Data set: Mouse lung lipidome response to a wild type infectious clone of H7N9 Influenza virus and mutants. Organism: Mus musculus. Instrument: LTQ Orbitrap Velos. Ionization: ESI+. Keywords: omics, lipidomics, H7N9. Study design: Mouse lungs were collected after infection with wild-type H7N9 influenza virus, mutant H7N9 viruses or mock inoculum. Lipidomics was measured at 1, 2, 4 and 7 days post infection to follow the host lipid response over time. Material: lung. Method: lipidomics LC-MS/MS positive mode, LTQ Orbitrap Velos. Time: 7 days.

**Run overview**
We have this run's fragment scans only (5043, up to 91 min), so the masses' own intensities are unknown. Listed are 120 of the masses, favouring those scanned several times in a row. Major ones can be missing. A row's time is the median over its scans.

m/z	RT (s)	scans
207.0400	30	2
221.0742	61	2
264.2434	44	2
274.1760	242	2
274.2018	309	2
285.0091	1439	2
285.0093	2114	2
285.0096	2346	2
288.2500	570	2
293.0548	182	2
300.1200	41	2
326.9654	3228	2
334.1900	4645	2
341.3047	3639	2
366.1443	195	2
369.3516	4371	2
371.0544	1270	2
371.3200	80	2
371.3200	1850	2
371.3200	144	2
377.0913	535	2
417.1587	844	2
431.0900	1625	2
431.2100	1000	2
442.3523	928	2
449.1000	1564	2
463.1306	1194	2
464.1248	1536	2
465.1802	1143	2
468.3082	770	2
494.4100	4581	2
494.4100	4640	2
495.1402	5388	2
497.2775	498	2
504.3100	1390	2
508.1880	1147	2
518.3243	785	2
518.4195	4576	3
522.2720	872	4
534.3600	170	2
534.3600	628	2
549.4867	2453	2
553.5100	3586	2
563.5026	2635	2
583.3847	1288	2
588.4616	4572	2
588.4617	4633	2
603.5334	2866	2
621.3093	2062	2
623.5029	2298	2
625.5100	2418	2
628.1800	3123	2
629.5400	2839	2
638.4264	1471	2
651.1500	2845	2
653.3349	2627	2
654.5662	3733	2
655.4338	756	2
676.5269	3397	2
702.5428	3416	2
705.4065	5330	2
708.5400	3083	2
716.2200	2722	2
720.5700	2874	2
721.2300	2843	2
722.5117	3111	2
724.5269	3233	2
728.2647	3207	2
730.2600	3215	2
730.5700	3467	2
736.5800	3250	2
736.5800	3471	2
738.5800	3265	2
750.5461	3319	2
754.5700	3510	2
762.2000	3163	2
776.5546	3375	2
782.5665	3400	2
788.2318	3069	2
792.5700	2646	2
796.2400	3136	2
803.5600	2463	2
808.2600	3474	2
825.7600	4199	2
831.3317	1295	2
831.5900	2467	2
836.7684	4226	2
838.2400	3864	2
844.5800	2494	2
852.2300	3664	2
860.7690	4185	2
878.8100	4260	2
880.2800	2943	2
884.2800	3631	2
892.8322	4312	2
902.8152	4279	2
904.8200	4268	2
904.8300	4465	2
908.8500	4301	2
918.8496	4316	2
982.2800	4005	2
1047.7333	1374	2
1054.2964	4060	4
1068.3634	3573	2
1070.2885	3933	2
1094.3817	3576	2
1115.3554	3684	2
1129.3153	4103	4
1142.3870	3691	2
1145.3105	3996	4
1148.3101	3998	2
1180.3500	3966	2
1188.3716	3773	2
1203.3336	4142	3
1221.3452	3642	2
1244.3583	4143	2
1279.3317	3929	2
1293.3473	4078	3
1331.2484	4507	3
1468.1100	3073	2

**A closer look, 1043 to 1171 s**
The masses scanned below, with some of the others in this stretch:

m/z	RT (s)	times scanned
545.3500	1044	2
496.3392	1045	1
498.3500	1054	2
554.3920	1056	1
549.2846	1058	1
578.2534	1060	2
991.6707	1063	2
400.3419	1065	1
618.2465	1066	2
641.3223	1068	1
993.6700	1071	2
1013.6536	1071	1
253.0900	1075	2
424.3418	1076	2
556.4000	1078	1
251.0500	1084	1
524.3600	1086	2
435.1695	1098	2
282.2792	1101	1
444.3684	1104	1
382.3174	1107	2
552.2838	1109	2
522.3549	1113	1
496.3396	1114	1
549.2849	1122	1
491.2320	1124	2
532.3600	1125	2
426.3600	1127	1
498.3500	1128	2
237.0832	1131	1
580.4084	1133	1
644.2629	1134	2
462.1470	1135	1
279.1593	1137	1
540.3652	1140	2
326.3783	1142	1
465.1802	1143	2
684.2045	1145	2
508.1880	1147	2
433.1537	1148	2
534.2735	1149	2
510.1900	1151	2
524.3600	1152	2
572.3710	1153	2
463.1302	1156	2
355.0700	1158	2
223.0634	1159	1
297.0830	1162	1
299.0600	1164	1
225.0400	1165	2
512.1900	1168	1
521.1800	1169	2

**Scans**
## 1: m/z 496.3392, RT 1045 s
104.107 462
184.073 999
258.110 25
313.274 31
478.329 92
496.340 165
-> Fragments are those of a lysophosphatidylcholine. Mass fits LPC 16:0, C24H50NO7P, as [M+H]+.
Annotated peaks: 104.107 C5H14NO+; 184.073 C5H15NO4P+; 478.329 C24H49NO6P+ (loss of H2O); 496.340 precursor

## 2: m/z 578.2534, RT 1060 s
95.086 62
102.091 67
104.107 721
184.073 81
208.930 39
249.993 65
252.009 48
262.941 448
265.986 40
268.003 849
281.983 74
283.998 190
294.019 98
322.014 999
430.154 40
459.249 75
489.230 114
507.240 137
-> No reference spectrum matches. Formula: undetermined. Low-mass fragments fit 104.107 C5H14NO+, 102.091 C5H12NO+, 95.086 C7H11+.

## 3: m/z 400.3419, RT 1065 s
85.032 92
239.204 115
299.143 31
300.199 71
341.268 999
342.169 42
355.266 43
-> Composition C23H46NO4+; not identified further. Confidence 1.00. Class: Fatty Acyls.
Annotated peaks: 341.268 C20H37O4+ (loss of C3H9N)

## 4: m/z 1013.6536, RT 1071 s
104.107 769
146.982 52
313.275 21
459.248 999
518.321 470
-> Composition C48H100N2NaO14P2+; not identified further. Confidence 0.99. Class: Glycerophospholipids.
Annotated peaks: 104.107 C5H14NO+; 146.982 C2H5NaO4P+; 518.321 C24H50NNaO7P+

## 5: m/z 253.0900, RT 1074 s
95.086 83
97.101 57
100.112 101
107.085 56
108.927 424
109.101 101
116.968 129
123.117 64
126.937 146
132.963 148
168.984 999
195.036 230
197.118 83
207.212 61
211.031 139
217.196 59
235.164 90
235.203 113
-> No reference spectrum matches. Formula: undetermined. Low-mass fragments fit 123.117 C9H15+, 109.101 C8H13+, 107.085 C8H11+, 97.101 C7H13+, 95.086 C7H11+.

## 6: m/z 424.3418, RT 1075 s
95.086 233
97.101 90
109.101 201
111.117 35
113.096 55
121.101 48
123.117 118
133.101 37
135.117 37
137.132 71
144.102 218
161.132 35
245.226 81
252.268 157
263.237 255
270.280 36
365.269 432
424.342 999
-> Tentative composition C25H46NO4+. Confidence 0.69. Class: Fatty Acyls.
Annotated peaks: 95.086 C7H11+; 97.101 C7H13+; 109.101 C8H13+; 111.117 C8H15+; 113.096 C7H13O+; 121.101 C9H13+; 123.117 C9H15+; 133.101 C10H13+; 135.117 C10H15+; 137.132 C10H17+; 144.102 C7H14NO2+; 161.132 C12H17+; 245.226 C18H29+; 252.268 C17H34N+; 263.237 C18H31O+; 270.280 C17H36NO+; 365.269 C22H37O4+ (loss of C3H9N); 424.342 precursor

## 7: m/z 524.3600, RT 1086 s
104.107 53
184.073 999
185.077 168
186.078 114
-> Tentative composition C26H53NO7P+. The selected precursor is its M+2 isotope peak. Confidence 0.82.

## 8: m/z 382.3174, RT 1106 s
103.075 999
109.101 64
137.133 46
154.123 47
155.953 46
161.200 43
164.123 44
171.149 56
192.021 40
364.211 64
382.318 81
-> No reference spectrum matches. Ranked ion formulas (unconfirmed): C20H40N5O2+ 0.44. Low-mass fragments fit 171.149 C9H19N2O+, 109.101 C8H13+, 103.075 C5H11O2+.

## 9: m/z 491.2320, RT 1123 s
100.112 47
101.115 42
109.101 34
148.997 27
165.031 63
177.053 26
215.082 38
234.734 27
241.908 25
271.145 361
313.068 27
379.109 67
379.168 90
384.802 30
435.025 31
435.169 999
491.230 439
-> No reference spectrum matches. Ranked ion formulas (unconfirmed): C18H36N4NaO10+ 0.09. Neutral losses: C4H8 to 435.169.

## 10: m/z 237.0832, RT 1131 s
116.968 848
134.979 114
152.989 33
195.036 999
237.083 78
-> Likely inorganic or metal-containing ion. Confidence 0.93.

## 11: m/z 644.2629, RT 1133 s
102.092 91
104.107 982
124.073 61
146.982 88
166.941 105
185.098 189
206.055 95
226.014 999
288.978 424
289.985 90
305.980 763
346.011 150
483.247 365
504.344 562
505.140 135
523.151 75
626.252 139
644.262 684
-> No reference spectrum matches. Formula: undetermined. Neutral losses: H2O to 626.252. Low-mass fragments fit 104.107 C5H14NO+, 102.092 C5H12NO+.

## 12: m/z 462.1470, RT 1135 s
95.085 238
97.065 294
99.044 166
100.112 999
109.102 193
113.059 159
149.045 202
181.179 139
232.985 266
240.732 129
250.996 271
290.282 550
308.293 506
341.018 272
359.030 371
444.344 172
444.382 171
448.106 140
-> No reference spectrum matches. Formula: undetermined. Low-mass fragments fit 109.102 C8H13+, 100.112 C6H14N+, 97.065 C6H9O+, 95.085 C7H11+.

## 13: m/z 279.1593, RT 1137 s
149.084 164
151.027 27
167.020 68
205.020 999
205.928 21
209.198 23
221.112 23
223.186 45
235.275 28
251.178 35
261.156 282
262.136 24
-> Composition C16H23O4+; not identified further. This scan alone may not settle the call. Much of the strong signal is not assigned to this ion.

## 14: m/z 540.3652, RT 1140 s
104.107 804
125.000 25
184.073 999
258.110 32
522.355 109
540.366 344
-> C26H55NO8P+; most likely C26H54NO8P as [M+H]+. No structure assigned. Confidence 0.91. Class: Glycerophospholipids.
Annotated peaks: 104.107 C5H14NO+; 184.073 C5H15NO4P+; 522.355 C26H53NO7P+ (loss of H2O); 540.366 precursor

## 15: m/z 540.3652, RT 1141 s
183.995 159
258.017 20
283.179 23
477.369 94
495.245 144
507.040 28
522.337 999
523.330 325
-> Composition C26H55NO8P+; not identified further. This scan alone may not settle the call.

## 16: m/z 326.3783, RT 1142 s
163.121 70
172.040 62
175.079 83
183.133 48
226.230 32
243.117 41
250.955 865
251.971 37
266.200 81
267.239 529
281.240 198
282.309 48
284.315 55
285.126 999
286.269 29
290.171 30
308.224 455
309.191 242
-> Tentative composition C22H48N+. Much of the strong signal is not assigned to this ion.

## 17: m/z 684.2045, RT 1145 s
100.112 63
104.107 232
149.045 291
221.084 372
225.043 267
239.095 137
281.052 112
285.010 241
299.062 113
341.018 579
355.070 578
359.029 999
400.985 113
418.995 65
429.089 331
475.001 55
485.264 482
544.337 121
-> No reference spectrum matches. Formula: undetermined. Low-mass fragments fit 104.107 C5H14NO+, 100.112 C6H14N+.

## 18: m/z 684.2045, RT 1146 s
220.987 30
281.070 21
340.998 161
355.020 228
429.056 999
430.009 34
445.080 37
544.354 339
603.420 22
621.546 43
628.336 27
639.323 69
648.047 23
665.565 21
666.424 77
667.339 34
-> Likely siloxane background ion. This scan alone may not settle the call. Confidence 0.93.

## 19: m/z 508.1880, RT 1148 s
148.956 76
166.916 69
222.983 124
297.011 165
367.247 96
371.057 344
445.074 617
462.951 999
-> Likely siloxane background ion. This scan alone may not settle the call. Confidence 0.93.

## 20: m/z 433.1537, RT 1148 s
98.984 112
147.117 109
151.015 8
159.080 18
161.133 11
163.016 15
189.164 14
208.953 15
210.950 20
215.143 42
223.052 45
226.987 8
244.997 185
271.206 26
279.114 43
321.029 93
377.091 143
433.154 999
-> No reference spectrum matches. Ranked ion formulas (unconfirmed): C24H27NaO4P+ 0.09. Neutral losses: C4H8 to 377.091. Low-mass fragments fit 161.133 C12H17+, 147.117 C11H15+.

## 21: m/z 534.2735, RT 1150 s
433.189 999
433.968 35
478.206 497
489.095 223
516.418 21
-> Tentative composition C29H36F4N3O2+. Confidence 0.56.
Annotated peaks: 433.189 C24H25F4N2O+
Ranked candidates for C29H35F4N3O2 [M+H]+: CC(C)(C)NC(=O)Cn1c(-c2cc(F)cc(C(F)(F)F)c2)cc2cc(C(C)(C)C(=O)NC(C)(C)C)ccc21, p=0.30; something else, p=0.70

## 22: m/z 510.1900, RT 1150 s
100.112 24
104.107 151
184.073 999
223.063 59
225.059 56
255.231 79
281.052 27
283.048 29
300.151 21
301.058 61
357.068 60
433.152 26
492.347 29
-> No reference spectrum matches. Ranked ion formulas (unconfirmed): C23H32N3O8S+ 0.11. Low-mass fragments fit 104.107 C5H14NO+.

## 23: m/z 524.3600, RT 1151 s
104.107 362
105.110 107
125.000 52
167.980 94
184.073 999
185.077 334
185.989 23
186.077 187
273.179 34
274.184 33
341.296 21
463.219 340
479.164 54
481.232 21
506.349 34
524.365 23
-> Tentative composition C26H53NO7P+. The selected precursor is its M+2 isotope peak. Confidence 0.52.

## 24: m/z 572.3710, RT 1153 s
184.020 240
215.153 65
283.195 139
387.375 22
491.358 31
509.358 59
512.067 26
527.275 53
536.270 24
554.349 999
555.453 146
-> Composition C30H55NO7P+; not identified further. This scan alone may not settle the call. Much of the strong signal is not assigned to this ion.

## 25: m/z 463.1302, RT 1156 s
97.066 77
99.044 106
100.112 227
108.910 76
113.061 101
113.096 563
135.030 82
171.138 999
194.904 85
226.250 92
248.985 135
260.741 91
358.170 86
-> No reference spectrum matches. Ranked ion formulas (unconfirmed): C16H23N4O12+ 0.50. The first would be C16H22N4O12 as [M+H]+. Under C16H23N4O12+: fragment formulas: 171.138 C10H19O2+, 113.096 C7H13O+, 100.112 C6H14N+, 99.044 C5H7O2+, 97.066 C6H9O+.

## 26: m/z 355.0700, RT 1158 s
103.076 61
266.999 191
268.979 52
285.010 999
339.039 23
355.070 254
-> Likely siloxane background ion. Confidence 0.95.

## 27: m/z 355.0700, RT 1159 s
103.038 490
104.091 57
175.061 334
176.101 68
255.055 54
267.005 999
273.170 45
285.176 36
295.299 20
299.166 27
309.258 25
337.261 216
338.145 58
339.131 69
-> Likely siloxane background ion. This scan alone may not settle the call. Confidence 0.93.

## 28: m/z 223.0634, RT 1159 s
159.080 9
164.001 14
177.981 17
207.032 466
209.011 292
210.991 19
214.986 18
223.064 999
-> Likely siloxane background ion. Confidence 0.95.

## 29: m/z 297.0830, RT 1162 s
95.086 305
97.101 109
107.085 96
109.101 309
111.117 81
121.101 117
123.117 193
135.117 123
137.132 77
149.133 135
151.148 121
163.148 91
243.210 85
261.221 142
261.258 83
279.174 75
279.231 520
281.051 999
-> Likely siloxane background ion. This scan alone may not settle the call. Confidence 0.93.

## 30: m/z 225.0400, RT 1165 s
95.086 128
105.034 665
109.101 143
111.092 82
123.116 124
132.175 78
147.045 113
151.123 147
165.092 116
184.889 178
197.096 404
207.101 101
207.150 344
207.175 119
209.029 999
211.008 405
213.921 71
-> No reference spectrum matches. Formula: undetermined.

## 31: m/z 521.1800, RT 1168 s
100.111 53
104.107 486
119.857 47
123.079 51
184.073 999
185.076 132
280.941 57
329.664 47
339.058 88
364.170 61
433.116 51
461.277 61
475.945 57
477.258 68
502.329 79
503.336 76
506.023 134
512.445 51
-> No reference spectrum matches. Formula: undetermined. Low-mass fragments fit 104.107 C5H14NO+, 100.111 C6H14N+.

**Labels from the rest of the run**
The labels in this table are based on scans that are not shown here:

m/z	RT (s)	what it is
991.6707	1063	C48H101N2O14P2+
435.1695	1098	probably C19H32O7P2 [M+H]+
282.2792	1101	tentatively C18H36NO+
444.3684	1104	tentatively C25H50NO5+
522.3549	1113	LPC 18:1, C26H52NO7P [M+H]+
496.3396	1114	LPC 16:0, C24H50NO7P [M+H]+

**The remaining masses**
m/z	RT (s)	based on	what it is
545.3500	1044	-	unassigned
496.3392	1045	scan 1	LPC 16:0, C24H50NO7P [M+H]+
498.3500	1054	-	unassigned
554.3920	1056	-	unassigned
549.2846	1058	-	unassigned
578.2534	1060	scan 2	unassigned
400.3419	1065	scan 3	C23H46NO4+
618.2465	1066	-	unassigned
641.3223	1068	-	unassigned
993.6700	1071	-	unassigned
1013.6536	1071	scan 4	C48H100N2NaO14P2+
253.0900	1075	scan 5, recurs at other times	unassigned (perhaps background, or a peak's tail)
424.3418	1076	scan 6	tentatively C25H46NO4+
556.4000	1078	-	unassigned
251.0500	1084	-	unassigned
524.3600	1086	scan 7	perhaps an isotope peak of C26H53NO7P+
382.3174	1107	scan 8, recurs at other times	unassigned (perhaps background, or a peak's tail)
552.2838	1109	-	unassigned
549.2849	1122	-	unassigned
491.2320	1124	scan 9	unassigned
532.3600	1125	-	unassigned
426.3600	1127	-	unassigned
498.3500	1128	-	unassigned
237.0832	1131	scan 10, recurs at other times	probably an inorganic or metal-containing ion (perhaps background, or a peak's tail)
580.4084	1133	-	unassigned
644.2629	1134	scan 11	unassigned
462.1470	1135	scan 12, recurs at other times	unassigned (perhaps background, or a peak's tail)
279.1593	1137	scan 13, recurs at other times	probably C16H23O4+ (the spectrum may be mixed) (perhaps background, or a peak's tail)
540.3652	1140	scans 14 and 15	probably C26H54NO8P [M+H]+
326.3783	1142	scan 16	tentatively C22H48N+ (the spectrum may be mixed)
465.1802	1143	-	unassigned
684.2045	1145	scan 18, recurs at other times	probably a siloxane background ion (perhaps background, or a peak's tail)
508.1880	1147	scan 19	probably a siloxane background ion
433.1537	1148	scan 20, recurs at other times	unassigned (perhaps background, or a peak's tail)
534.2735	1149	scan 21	tentatively C29H36F4N3O2+
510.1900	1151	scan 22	unassigned
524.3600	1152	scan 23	perhaps an isotope peak of C26H53NO7P+
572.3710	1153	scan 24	probably C30H55NO7P+ (the spectrum may be mixed)
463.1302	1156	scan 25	unassigned
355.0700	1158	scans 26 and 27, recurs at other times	probably a siloxane background ion (perhaps background, or a peak's tail)
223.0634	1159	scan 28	probably a siloxane background ion
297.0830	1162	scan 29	probably a siloxane background ion
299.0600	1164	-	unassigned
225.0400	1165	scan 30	unassigned
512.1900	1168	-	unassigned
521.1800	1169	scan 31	unassigned